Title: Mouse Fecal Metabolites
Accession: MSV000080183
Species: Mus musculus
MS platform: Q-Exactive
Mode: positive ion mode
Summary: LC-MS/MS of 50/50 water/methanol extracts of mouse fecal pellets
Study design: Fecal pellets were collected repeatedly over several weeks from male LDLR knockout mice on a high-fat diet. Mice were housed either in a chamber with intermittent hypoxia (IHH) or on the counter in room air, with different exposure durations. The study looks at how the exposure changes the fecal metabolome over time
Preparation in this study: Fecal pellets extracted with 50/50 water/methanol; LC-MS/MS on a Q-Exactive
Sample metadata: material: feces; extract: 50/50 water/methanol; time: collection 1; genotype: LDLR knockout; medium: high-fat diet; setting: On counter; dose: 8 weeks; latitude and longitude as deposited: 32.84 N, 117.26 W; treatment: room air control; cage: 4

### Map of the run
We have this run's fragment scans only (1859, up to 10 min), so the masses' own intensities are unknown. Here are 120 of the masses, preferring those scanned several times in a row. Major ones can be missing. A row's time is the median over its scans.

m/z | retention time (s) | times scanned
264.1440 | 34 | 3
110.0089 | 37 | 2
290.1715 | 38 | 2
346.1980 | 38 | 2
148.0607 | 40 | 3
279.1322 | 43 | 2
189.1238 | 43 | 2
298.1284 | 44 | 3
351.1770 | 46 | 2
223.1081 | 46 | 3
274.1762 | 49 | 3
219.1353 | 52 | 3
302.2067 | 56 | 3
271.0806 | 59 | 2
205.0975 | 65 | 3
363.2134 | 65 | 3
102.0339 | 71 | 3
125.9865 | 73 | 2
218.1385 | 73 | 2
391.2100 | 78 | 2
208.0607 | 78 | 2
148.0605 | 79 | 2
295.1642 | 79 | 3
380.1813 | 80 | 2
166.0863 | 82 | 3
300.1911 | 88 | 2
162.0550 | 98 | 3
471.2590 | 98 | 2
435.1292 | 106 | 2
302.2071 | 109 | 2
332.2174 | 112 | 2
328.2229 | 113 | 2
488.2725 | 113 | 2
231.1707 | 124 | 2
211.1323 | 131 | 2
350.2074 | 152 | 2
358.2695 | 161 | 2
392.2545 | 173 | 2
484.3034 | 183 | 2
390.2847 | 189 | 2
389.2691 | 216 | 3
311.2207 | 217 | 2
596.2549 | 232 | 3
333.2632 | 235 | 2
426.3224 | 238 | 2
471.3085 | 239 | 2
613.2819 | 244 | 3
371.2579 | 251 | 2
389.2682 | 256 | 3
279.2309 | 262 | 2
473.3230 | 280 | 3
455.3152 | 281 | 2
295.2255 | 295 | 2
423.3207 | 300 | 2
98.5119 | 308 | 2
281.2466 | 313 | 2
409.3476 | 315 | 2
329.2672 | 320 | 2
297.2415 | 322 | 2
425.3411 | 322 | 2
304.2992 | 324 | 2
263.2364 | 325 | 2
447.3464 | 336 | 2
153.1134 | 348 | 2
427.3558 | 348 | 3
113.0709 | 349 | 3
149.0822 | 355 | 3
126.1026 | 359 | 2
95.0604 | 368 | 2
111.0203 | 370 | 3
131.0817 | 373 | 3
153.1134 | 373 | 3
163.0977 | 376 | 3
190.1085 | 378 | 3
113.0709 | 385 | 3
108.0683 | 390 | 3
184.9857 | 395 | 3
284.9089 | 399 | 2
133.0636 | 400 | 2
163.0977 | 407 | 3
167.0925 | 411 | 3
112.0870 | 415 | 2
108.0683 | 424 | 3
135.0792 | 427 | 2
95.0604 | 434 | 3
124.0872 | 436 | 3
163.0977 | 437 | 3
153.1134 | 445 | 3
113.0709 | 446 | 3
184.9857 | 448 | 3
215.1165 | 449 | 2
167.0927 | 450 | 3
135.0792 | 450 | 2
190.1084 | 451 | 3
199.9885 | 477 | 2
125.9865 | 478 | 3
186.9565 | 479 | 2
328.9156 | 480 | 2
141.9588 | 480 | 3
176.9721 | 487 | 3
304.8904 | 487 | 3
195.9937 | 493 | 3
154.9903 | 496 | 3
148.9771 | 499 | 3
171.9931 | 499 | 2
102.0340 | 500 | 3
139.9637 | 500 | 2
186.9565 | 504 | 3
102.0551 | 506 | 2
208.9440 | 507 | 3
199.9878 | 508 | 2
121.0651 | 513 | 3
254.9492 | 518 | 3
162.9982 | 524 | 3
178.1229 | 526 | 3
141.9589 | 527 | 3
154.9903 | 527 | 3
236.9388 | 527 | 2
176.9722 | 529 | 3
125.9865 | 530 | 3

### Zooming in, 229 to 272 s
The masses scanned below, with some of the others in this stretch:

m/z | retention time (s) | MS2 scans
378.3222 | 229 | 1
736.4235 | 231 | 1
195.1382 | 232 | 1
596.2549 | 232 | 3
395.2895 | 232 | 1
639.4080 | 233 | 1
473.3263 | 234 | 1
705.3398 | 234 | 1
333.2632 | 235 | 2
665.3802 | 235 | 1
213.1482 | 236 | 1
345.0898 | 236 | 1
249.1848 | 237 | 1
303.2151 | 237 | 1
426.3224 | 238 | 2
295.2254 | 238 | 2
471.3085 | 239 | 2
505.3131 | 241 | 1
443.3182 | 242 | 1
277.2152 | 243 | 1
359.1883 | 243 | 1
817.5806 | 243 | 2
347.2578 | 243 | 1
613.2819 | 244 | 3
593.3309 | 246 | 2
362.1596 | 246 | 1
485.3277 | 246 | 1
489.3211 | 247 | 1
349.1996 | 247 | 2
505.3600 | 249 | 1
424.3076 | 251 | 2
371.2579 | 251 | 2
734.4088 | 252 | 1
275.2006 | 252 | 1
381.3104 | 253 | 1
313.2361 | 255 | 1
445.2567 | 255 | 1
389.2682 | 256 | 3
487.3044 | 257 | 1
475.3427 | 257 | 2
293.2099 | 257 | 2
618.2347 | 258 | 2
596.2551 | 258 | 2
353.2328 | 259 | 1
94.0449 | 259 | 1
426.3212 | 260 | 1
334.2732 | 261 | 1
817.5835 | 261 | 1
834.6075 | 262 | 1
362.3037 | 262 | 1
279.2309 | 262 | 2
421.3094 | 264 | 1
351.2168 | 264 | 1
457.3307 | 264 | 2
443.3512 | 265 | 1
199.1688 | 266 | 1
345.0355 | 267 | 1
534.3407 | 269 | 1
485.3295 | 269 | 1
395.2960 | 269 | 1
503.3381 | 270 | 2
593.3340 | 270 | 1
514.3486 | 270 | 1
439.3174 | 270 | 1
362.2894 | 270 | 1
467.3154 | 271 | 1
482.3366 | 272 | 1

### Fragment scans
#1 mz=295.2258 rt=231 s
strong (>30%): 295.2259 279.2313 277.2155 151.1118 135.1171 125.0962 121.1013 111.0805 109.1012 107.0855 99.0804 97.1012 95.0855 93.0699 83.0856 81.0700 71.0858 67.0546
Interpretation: Ion formula C18H31O3+; adduct and structure open. Confidence 1.00.
Peak assignments:
  67.0546 = C5H7+
  71.0858 = C5H11+
  81.0700 = C6H9+
  83.0856 = C6H11+
  93.0699 = C7H9+
  95.0855 = C7H11+
  97.1012 = C7H13+
  99.0804 = C6H11O+
  107.0855 = C8H11+
  109.1012 = C8H13+
  111.0805 = C7H11O+
  121.1013 = C9H13+
  125.0962 = C8H13O+
  135.1171 = C10H15+
  151.1118 = C10H15O+
  277.2155 = C18H29O2+ (H2O lost)
  295.2259 = C18H31O3+ (precursor)

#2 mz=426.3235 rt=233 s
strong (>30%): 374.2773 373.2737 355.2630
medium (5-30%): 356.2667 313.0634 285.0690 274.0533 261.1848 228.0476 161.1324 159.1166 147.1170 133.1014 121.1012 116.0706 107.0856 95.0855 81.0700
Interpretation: Ion formula C24H44NO5+; adduct and structure open. Confidence 0.93. Class: Steroids and steroid derivatives.
Peak assignments:
  81.0700 = C6H9+
  95.0855 = C7H11+
  107.0856 = C8H11+
  121.1012 = C9H13+
  133.1014 = C10H13+
  147.1170 = C11H15+
  159.1166 = C12H15+
  161.1324 = C12H17+
  355.2630 = C24H35O2+
  373.2737 = C24H37O3+ (2 H2O + NH3 lost)

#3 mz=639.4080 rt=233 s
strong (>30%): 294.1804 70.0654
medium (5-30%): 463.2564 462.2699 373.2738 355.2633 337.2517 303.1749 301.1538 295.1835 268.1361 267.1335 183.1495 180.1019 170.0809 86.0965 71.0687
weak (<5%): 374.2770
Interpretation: Fragments with one fitting formula: 86.0965 C5H12N+, 70.0654 C4H8N+. No confident formula. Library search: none.

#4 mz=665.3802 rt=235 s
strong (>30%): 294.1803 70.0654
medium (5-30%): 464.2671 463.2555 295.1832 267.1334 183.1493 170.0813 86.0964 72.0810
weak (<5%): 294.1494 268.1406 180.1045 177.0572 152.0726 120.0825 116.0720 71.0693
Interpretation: Fragments with one fitting formula: 86.0964 C5H12N+, 72.0810 C4H10N+, 70.0654 C4H8N+. No confident formula. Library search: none.

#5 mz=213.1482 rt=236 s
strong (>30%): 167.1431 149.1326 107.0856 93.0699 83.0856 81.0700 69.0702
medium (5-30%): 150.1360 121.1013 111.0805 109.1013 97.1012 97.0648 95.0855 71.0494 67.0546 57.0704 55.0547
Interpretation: Level 2: Dodecanedioic acid | C12H22O4 | [M+H-H2O]+ | O=C(O)CCCCCCCCCCC(=O)O Chain, branch and double-bond positions are not determined. Compound class: Fatty Acyls.
Peak assignments:
  55.0547 = C4H7+
  57.0704 = C4H9+
  67.0546 = C5H7+
  69.0702 = C5H9+
  71.0494 = C4H7O+
  81.0700 = C6H9+
  83.0856 = C6H11+
  93.0699 = C7H9+
  95.0855 = C7H11+
  97.0648 = C6H9O+
  97.1012 = C7H13+
  107.0856 = C8H11+
  109.1013 = C8H13+
  111.0805 = C7H11O+
  121.1013 = C9H13+ (C3H8O3 lost)
  149.1326 = C11H17+ (CH2O2 + H2O lost)
  167.1431 = C11H19O+ (CH2O2 lost)

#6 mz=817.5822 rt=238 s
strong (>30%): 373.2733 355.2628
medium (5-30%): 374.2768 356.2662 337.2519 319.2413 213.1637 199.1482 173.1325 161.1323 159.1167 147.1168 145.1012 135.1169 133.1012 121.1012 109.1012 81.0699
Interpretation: Ion formula C48H81O10+; adduct and structure open. Confidence 1.00. Class: Steroids and steroid derivatives.
Peak assignments:
  81.0699 = C6H9+
  109.1012 = C8H13+
  121.1012 = C9H13+
  133.1012 = C10H13+
  135.1169 = C10H15+
  145.1012 = C11H13+
  147.1168 = C11H15+
  159.1167 = C12H15+
  161.1323 = C12H17+
  173.1325 = C13H17+
  199.1482 = C15H19+
  213.1637 = C16H21+
  319.2413 = C24H31+
  337.2519 = C24H33O+
  355.2628 = C24H35O2+
  373.2733 = C24H37O3+

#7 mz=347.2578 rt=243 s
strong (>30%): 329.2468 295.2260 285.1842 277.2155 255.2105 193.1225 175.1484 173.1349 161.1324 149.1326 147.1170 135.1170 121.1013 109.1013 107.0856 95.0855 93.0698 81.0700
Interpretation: Ion formula C22H35O3+; adduct and structure open. Confidence 1.00.
Peak assignments:
  81.0700 = C6H9+
  93.0698 = C7H9+
  95.0855 = C7H11+
  107.0856 = C8H11+
  109.1013 = C8H13+
  121.1013 = C9H13+
  135.1170 = C10H15+
  147.1170 = C11H15+
  149.1326 = C11H17+
  161.1324 = C12H17+
  175.1484 = C13H19+
  193.1225 = C12H17O2+
  255.2105 = C19H27+ (C3H8O3 lost)
  277.2155 = C18H29O2+ (C4H6O lost)
  285.1842 = C19H25O2+
  295.2260 = C18H31O3+ (C4H4 lost)
  329.2468 = C22H33O2+ (H2O lost)

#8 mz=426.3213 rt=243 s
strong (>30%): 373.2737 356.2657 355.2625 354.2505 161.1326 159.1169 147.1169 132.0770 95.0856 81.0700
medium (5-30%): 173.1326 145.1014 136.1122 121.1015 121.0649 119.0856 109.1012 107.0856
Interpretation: Ion formula C24H44NO5+; adduct and structure open. Confidence 1.00. Class: Steroids and steroid derivatives.
Peak assignments:
  81.0700 = C6H9+
  95.0856 = C7H11+
  107.0856 = C8H11+
  109.1012 = C8H13+
  119.0856 = C9H11+
  121.0649 = C8H9O+
  121.1015 = C9H13+
  145.1014 = C11H13+
  147.1169 = C11H15+
  159.1169 = C12H15+
  161.1326 = C12H17+
  173.1326 = C13H17+
  355.2625 = C24H35O2+
  373.2737 = C24H37O3+ (2 H2O + NH3 lost)

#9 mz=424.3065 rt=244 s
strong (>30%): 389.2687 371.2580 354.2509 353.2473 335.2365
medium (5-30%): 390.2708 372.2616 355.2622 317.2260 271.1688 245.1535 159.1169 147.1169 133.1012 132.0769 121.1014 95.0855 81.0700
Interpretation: Likely CC(CCC(=O)O)C1CCC2C3C(=O)C(O)C4CC(O)CCC4(C)C3CCC12C or a close isomer (C24H38O5, [M+NH4]+). Confidence 0.72. Class: Steroids and steroid derivatives.
Possible structures for C24H38O5 [M+NH4]+ (probability):
  CC(CCC(=O)O)C1CCC2C3C(=O)C(O)C4CC(O)CCC4(C)C3CCC12C 0.14
  other 0.86
Peak assignments:
  81.0700 = C6H9+
  95.0855 = C7H11+
  121.1014 = C9H13+
  133.1012 = C10H13+
  147.1169 = C11H15+
  159.1169 = C12H15+
  335.2365 = C24H31O+
  353.2473 = C24H33O2+
  371.2580 = C24H35O3+ (2 H2O + NH3 lost)
  389.2687 = C24H37O4+ (H2O + NH3 lost)

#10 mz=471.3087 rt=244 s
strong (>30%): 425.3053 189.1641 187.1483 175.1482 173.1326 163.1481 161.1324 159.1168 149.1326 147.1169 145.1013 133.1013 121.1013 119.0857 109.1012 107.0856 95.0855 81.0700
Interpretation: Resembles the [M+H-H2O]+ spectrum of Arjungenin (CC1(C)CCC2(C(=O)O)CCC3(C)C(=CCC4C5(C)CC(O)C(O)C(C)(CO)C5CCC43C)C2C1O, m/z 487.3418); the precursor differs by -CH4. Ion formula C29H43O5+. The formula is firmer than the structure.
Peak assignments:
  95.0855 = C7H11+
  107.0856 = C8H11+
  109.1012 = C8H13+
  119.0857 = C9H11+
  121.1013 = C9H13+
  133.1013 = C10H13+
  145.1013 = C11H13+
  147.1169 = C11H15+
  159.1168 = C12H15+
  161.1324 = C12H17+
  163.1481 = C12H19+
  173.1326 = C13H17+
  175.1482 = C13H19+
  187.1483 = C14H19+
  189.1641 = C14H21+
  425.3053 = C28H41O3+ (CH2O2 lost)

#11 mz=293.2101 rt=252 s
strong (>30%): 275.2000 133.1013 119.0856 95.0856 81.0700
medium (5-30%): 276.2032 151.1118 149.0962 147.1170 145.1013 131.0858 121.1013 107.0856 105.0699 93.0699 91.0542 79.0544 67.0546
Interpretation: Ion formula C18H29O3+; adduct and structure open. Confidence 1.00. Class: Fatty Acyls.
Peak assignments:
  67.0546 = C5H7+
  79.0544 = C6H7+
  81.0700 = C6H9+
  91.0542 = C7H7+
  93.0699 = C7H9+
  95.0856 = C7H11+
  105.0699 = C8H9+
  107.0856 = C8H11+
  119.0856 = C9H11+
  121.1013 = C9H13+
  131.0858 = C10H11+
  133.1013 = C10H13+
  145.1013 = C11H13+
  147.1170 = C11H15+
  149.0962 = C10H13O+
  151.1118 = C10H15O+
  275.2000 = C18H27O2+ (H2O lost)

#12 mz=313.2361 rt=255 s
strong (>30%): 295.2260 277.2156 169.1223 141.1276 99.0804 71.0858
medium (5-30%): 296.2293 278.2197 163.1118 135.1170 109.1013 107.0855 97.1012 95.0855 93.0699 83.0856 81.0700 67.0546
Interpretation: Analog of FA 18:2;O; mass difference +15.9949, +O. So [M+H]+ of C18H32O4. The link is tentative.
Peak assignments:
  67.0546 = C5H7+
  71.0858 = C5H11+
  81.0700 = C6H9+
  83.0856 = C6H11+
  93.0699 = C7H9+
  95.0855 = C7H11+
  97.1012 = C7H13+
  99.0804 = C6H11O+
  107.0855 = C8H11+
  109.1013 = C8H13+
  135.1170 = C10H15+
  163.1118 = C11H15O+
  169.1223 = C10H17O2+
  277.2156 = C18H29O2+ (2 H2O lost)
  295.2260 = C18H31O3+ (H2O lost)

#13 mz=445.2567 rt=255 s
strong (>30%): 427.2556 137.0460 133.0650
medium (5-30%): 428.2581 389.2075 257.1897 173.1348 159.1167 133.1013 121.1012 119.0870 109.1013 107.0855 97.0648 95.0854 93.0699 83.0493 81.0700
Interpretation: Ion formula C26H37O6+; adduct and structure open. Confidence 0.97.
Peak assignments:
  81.0700 = C6H9+
  83.0493 = C5H7O+
  93.0699 = C7H9+
  95.0854 = C7H11+
  97.0648 = C6H9O+
  107.0855 = C8H11+
  109.1013 = C8H13+
  121.1012 = C9H13+
  133.0650 = C9H9O+
  133.1013 = C10H13+
  159.1167 = C12H15+
  257.1897 = C18H25O+

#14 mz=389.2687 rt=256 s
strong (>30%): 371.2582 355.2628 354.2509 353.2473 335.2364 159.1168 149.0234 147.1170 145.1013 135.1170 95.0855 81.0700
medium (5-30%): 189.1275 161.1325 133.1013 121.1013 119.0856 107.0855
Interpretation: Comes out with scan 9, and the two masses fit one molecule, C24H38O5, as [M+NH4]+ there and [M+H-H2O]+ here. The ion is then C24H37O4+.
Peak assignments:
  81.0700 = C6H9+
  95.0855 = C7H11+
  107.0855 = C8H11+
  119.0856 = C9H11+
  121.1013 = C9H13+
  133.1013 = C10H13+
  135.1170 = C10H15+
  145.1013 = C11H13+
  147.1170 = C11H15+
  149.0234 = C8H5O3+
  159.1168 = C12H15+
  161.1325 = C12H17+
  189.1275 = C13H17O+
  335.2364 = C24H31O+ (3 H2O lost)
  353.2473 = C24H33O2+ (2 H2O lost)
  371.2582 = C24H35O3+ (H2O lost)

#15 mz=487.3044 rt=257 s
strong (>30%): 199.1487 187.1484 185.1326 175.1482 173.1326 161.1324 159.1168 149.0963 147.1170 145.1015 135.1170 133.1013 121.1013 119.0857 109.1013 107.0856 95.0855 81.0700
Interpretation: Ion formula C29H43O6+; adduct and structure open. This scan alone may not settle the call. Confidence 0.93.
Peak assignments:
  81.0700 = C6H9+
  95.0855 = C7H11+
  107.0856 = C8H11+
  109.1013 = C8H13+
  119.0857 = C9H11+
  121.1013 = C9H13+
  133.1013 = C10H13+
  135.1170 = C10H15+
  145.1015 = C11H13+
  147.1170 = C11H15+
  149.0963 = C10H13O+
  159.1168 = C12H15+
  161.1324 = C12H17+
  173.1326 = C13H17+
  175.1482 = C13H19+
  185.1326 = C14H17+
  187.1484 = C14H19+
  199.1487 = C15H19+

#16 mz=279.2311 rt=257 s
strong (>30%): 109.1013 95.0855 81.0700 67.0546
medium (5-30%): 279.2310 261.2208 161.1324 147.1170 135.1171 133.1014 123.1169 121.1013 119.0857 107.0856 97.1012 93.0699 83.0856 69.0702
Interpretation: Ion formula C18H31O2+; adduct and structure open. Confidence 1.00. Class: Fatty Acyls.
Peak assignments:
  67.0546 = C5H7+
  69.0702 = C5H9+
  81.0700 = C6H9+
  83.0856 = C6H11+
  93.0699 = C7H9+
  95.0855 = C7H11+
  97.1012 = C7H13+
  107.0856 = C8H11+
  109.1013 = C8H13+
  119.0857 = C9H11+
  121.1013 = C9H13+
  123.1169 = C9H15+
  133.1014 = C10H13+
  135.1171 = C10H15+
  147.1170 = C11H15+
  161.1324 = C12H17+
  261.2208 = C18H29O+ (H2O lost)
  279.2310 = C18H31O2+ (precursor)

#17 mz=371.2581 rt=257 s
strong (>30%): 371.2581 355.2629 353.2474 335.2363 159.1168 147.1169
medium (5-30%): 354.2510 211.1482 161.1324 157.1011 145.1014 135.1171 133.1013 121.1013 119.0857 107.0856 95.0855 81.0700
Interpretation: This mass peaks at the same time as that of scan 9, and the two masses fit one molecule, C24H38O5, as [M+NH4]+ there and [M+H-2H2O]+ here. The ion is then C24H35O3+.
Peak assignments:
  81.0700 = C6H9+
  95.0855 = C7H11+
  107.0856 = C8H11+
  119.0857 = C9H11+
  121.1013 = C9H13+
  133.1013 = C10H13+
  135.1171 = C10H15+
  145.1014 = C11H13+
  147.1169 = C11H15+
  157.1011 = C12H13+
  159.1168 = C12H15+
  161.1324 = C12H17+
  211.1482 = C16H19+
  335.2363 = C24H31O+ (2 H2O lost)
  353.2474 = C24H33O2+ (H2O lost)
  371.2581 = C24H35O3+ (precursor)

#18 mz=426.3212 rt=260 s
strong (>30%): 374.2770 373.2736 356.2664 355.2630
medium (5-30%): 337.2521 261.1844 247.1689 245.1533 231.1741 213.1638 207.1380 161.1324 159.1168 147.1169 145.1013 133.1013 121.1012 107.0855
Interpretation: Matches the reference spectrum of cholic acid. Formula C24H40O5, ion [M+NH4]+, structure CC(CCC(=O)O)C1CCC2C3C(O)CC4CC(O)CCC4(C)C3CC(O)C12C. Belongs to Lipids and lipid-like molecules / Steroids and steroid derivatives.
Peak assignments:
  107.0855 = C8H11+
  121.1012 = C9H13+
  133.1013 = C10H13+
  145.1013 = C11H13+
  147.1169 = C11H15+
  159.1168 = C12H15+
  161.1324 = C12H17+
  213.1638 = C16H21+
  337.2521 = C24H33O+
  355.2630 = C24H35O2+
  373.2736 = C24H37O3+ (2 H2O + NH3 lost)

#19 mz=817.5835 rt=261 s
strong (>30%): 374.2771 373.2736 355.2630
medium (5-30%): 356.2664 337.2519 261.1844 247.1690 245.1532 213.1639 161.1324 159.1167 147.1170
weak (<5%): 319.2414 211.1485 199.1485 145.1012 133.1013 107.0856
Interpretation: Elutes with scan 18, and the two masses fit one molecule, C24H40O5, as [M+NH4]+ there and [2M+H]+ here. So this ion is probably C48H81O10+.
Peak assignments:
  107.0856 = C8H11+
  133.1013 = C10H13+
  145.1012 = C11H13+
  147.1170 = C11H15+
  159.1167 = C12H15+
  161.1324 = C12H17+
  211.1485 = C16H19+
  213.1639 = C16H21+
  245.1532 = C16H21O2+
  247.1690 = C16H23O2+
  261.1844 = C17H25O2+
  319.2414 = C24H31+
  337.2519 = C24H33O+
  355.2630 = C24H35O2+
  373.2736 = C24H37O3+

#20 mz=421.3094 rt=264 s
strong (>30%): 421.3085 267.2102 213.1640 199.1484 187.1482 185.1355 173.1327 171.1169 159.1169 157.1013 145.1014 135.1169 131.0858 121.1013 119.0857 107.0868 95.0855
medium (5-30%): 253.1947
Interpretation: Ion formula C29H41O2+; adduct and structure open. Confidence 0.99.
Peak assignments:
  95.0855 = C7H11+
  107.0868 = C8H11+
  119.0857 = C9H11+
  121.1013 = C9H13+
  131.0858 = C10H11+
  135.1169 = C10H15+
  145.1014 = C11H13+
  157.1013 = C12H13+
  159.1169 = C12H15+
  171.1169 = C13H15+
  173.1327 = C13H17+
  187.1482 = C14H19+
  199.1484 = C15H19+
  213.1640 = C16H21+
  253.1947 = C19H25+
  267.2102 = C20H27+
  421.3085 = C29H41O2+ (precursor)

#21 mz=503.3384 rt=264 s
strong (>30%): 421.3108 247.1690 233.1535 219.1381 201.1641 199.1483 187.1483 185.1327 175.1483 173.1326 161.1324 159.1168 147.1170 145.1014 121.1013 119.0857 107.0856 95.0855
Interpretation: Tentative: ilexgeninA (C30H46O6, [M+H]+), OC(=O)C12CCC(C)C(C)(O)C1C1=CCC3C4(C)CCC(O)C(C)(C(=O)O)C4CCC3(C)C1(C)CC2, or a close isomer. (Prenol lipids).
Peak assignments:
  95.0855 = C7H11+
  107.0856 = C8H11+
  119.0857 = C9H11+
  121.1013 = C9H13+
  145.1014 = C11H13+
  147.1170 = C11H15+
  159.1168 = C12H15+
  161.1324 = C12H17+
  173.1326 = C13H17+
  175.1483 = C13H19+
  185.1327 = C14H17+
  187.1483 = C14H19+
  199.1483 = C15H19+
  201.1641 = C15H21+
  219.1381 = C14H19O2+
  247.1690 = C16H23O2+
  421.3108 = C29H41O2+

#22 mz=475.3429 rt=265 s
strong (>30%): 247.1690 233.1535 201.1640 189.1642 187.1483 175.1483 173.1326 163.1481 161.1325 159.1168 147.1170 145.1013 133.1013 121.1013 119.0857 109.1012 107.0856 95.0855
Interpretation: Level 3: related to the [M+H]+ ion of ilexgeninA, CC1CCC2(C(=O)O)CCC3(C)C(=CCC4C5(C)CCC(O)C(C)(C(=O)O)C5CCC43C)C2C1(C)O, with -CO (-27.9949 Da). That gives C29H46O5 ([M+H]+). The formula is firmer than the structure.
Peak assignments:
  95.0855 = C7H11+
  107.0856 = C8H11+
  109.1012 = C8H13+
  119.0857 = C9H11+
  121.1013 = C9H13+
  133.1013 = C10H13+
  145.1013 = C11H13+
  147.1170 = C11H15+
  159.1168 = C12H15+
  161.1325 = C12H17+
  163.1481 = C12H19+
  173.1326 = C13H17+
  175.1483 = C13H19+
  187.1483 = C14H19+
  189.1642 = C14H21+
  201.1640 = C15H21+
  247.1690 = C16H23O2+

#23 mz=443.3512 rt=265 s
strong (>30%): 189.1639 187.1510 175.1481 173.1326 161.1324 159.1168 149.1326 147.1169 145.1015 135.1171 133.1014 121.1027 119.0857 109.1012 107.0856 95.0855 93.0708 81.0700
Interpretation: Fragments with one fitting formula: 173.1326 C13H17+, 161.1324 C12H17+, 159.1168 C12H15+, 149.1326 C11H17+, 147.1169 C11H15+, 145.1015 C11H13+, 135.1171 C10H15+, 133.1014 C10H13+, 119.0857 C9H11+, 109.1012 C8H13+, 107.0856 C8H11+, 95.0855 C7H11+, 93.0708 C7H9+, 81.0700 C6H9+. No confident formula. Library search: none.

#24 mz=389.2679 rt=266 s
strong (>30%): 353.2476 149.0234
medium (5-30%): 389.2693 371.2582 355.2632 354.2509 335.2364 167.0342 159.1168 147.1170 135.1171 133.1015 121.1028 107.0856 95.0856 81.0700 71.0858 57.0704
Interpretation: This mass peaks at the same time as that of scan 9, and together they fit one molecule, C24H38O5, as [M+NH4]+ there and [M+H-H2O]+ here. So this ion is probably C24H37O4+.
Peak assignments:
  57.0704 = C4H9+
  71.0858 = C5H11+
  81.0700 = C6H9+
  95.0856 = C7H11+
  107.0856 = C8H11+
  133.1015 = C10H13+
  135.1171 = C10H15+
  147.1170 = C11H15+
  149.0234 = C8H5O3+
  159.1168 = C12H15+
  167.0342 = C8H7O4+
  335.2364 = C24H31O+ (3 H2O lost)
  353.2476 = C24H33O2+ (2 H2O lost)
  371.2582 = C24H35O3+ (H2O lost)
  389.2693 = C24H37O4+ (precursor)

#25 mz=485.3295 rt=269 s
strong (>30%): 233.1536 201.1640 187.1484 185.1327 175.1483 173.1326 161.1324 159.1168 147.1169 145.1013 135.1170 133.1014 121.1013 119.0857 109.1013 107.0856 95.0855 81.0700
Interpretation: Appears at about the same time as scan 21, and the two masses fit one molecule, C30H46O6, as [M+H]+ there and [M+H-H2O]+ here. That would make the ion C30H45O5+.
Peak assignments:
  81.0700 = C6H9+
  95.0855 = C7H11+
  107.0856 = C8H11+
  109.1013 = C8H13+
  119.0857 = C9H11+
  121.1013 = C9H13+
  133.1014 = C10H13+
  135.1170 = C10H15+
  145.1013 = C11H13+
  147.1169 = C11H15+
  159.1168 = C12H15+
  161.1324 = C12H17+
  173.1326 = C13H17+
  175.1483 = C13H19+
  185.1327 = C14H17+
  187.1484 = C14H19+
  201.1640 = C15H21+
  233.1536 = C15H21O2+

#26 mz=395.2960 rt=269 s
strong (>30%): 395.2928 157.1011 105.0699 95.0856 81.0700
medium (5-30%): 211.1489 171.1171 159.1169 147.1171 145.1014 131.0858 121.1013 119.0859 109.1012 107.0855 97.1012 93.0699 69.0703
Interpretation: Fragments with one fitting formula: 171.1171 C13H15+, 159.1169 C12H15+, 157.1011 C12H13+, 147.1171 C11H15+, 145.1014 C11H13+, 131.0858 C10H11+, 121.1013 C9H13+, 119.0859 C9H11+, 109.1012 C8H13+, 107.0855 C8H11+, 105.0699 C8H9+, 97.1012 C7H13+, 95.0856 C7H11+, 93.0699 C7H9+, 81.0700 C6H9+, 69.0703 C5H9+. No confident formula. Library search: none.

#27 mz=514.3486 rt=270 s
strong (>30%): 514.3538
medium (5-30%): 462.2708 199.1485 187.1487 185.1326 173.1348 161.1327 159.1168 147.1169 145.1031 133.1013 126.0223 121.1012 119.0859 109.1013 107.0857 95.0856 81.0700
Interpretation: Tentative composition C31H48NO5+. This ion alone may not settle the call. Confidence 0.73.
Peak assignments:
  81.0700 = C6H9+
  95.0856 = C7H11+
  107.0857 = C8H11+
  109.1013 = C8H13+
  119.0859 = C9H11+
  121.1012 = C9H13+
  133.1013 = C10H13+
  147.1169 = C11H15+
  159.1168 = C12H15+
  161.1327 = C12H17+
  185.1326 = C14H17+
  187.1487 = C14H19+
  199.1485 = C15H19+
  514.3538 = C31H48NO5+ (precursor)

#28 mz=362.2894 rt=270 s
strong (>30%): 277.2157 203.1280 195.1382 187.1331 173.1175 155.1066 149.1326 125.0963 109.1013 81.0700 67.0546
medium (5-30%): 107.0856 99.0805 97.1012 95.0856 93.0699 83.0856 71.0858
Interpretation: Ion C19H40NO5+, likely [M+NH4]+ of C19H36O5; structure open. Confidence 0.98. Class: Fatty Acyls.
Peak assignments:
  67.0546 = C5H7+
  71.0858 = C5H11+
  81.0700 = C6H9+
  83.0856 = C6H11+
  93.0699 = C7H9+
  95.0856 = C7H11+
  97.1012 = C7H13+
  99.0805 = C6H11O+
  107.0856 = C8H11+
  109.1013 = C8H13+
  125.0963 = C8H13O+
  149.1326 = C11H17+
  155.1066 = C9H15O2+
  173.1175 = C9H17O3+
  187.1331 = C10H19O3+
  195.1382 = C12H19O2+
  203.1280 = C10H19O4+
  277.2157 = C18H29O2+

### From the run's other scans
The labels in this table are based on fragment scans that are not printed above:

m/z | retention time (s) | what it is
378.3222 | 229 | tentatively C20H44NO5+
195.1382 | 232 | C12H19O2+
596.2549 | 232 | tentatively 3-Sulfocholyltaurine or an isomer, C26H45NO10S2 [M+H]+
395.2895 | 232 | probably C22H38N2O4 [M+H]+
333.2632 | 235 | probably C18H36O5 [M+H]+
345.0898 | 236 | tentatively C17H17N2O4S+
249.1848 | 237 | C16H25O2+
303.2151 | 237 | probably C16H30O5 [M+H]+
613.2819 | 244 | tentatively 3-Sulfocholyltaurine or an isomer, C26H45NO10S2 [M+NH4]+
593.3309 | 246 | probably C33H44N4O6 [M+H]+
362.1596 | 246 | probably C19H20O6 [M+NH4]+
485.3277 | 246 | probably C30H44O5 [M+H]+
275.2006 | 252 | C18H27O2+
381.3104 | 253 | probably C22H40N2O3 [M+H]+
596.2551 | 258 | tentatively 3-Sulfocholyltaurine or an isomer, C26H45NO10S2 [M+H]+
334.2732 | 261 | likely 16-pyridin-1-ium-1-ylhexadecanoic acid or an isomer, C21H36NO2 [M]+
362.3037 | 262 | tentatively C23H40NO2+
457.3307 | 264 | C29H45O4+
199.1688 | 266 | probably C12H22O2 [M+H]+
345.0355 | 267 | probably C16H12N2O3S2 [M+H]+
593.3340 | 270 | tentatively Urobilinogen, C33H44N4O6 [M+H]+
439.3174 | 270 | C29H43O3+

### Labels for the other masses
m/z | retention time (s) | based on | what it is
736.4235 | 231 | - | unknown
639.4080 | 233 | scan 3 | unknown
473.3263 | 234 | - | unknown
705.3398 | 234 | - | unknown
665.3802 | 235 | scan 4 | unknown
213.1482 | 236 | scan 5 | putatively Dodecanedioic acid or an isomer, C12H22O4 [M+H-H2O]+
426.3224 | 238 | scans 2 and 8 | C24H44NO5+
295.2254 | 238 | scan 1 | C18H31O3+
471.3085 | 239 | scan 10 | C29H43O5+
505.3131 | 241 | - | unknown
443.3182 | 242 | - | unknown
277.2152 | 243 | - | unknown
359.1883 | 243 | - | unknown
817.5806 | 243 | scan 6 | C48H81O10+
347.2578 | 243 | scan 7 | C22H35O3+
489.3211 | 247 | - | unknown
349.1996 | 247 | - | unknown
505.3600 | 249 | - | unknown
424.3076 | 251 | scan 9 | likely CC(CCC(=O)O)C1CCC2C3C(=O)C(O)C4CC(O)CCC4(C)C3CCC12C or an isomer, C24H38O5 [M+NH4]+
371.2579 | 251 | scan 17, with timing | probably [M+H-2H2O]+ of the molecule that gives 424.3076 (C24H38O5)
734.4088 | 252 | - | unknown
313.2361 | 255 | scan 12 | probably C18H32O4 [M+H]+
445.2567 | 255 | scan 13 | C26H37O6+
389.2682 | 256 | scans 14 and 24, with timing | probably [M+H-H2O]+ of the molecule that gives 424.3076 (C24H38O5)
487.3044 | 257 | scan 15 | probably C29H43O6+
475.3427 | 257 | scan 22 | probably C29H46O5 [M+H]+
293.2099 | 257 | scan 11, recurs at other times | C18H29O3+ (perhaps background, or a peak's tail)
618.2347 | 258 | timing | probably [M+Na]+ of the molecule that gives 596.2551 (tentatively 3-Sulfocholyltaurine or an isomer)
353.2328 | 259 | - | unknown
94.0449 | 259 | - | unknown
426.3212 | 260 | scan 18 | putatively cholic acid, C24H40O5 [M+NH4]+
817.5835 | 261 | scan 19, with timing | probably [2M+H]+ of the molecule that gives 426.3212 (putatively cholic acid)
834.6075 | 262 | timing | probably [2M+NH4]+ of the molecule that gives 426.3212 (putatively cholic acid)
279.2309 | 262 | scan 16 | C18H31O2+
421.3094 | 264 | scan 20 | C29H41O2+
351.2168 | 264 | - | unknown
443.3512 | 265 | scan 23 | unknown
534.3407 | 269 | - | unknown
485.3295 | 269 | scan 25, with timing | probably [M+H-H2O]+ of the molecule that gives 503.3381 (tentatively ilexgeninA or an isomer)
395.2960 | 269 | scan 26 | unknown
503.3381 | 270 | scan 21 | tentatively ilexgeninA or an isomer, C30H46O6 [M+H]+
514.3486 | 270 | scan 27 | tentatively C31H48NO5+
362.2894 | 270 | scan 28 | probably C19H36O5 [M+NH4]+
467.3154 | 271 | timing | probably [M+H-2H2O]+ of the molecule that gives 503.3381 (tentatively ilexgeninA or an isomer)
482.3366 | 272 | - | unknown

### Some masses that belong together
- At 251 s, 3 masses probably come from one molecule, likely CC(CCC(=O)O)C1CCC2C3C(=O)C(O)C4CC(O)CCC4(C)C3CCC12C or an isomer (C24H38O5): 424.3076 [M+NH4]+, 389.2682 [M+H-H2O]+ and 371.2579 [M+H-2H2O]+.
- At 258 s, 2 masses probably come from one molecule, tentatively 3-Sulfocholyltaurine or an isomer (C26H45NO10S2): 596.2551 [M+H]+ and 618.2347 [M+Na]+.
- At 260 s, 3 masses probably come from one molecule, putatively cholic acid (C24H40O5): 426.3212 [M+NH4]+, 817.5835 [2M+H]+ and 834.6075 [2M+NH4]+.
- At 270 s, 3 masses probably come from one molecule, tentatively ilexgeninA or an isomer (C30H46O6): 503.3381 [M+H]+, 485.3295 [M+H-H2O]+ and 467.3154 [M+H-2H2O]+.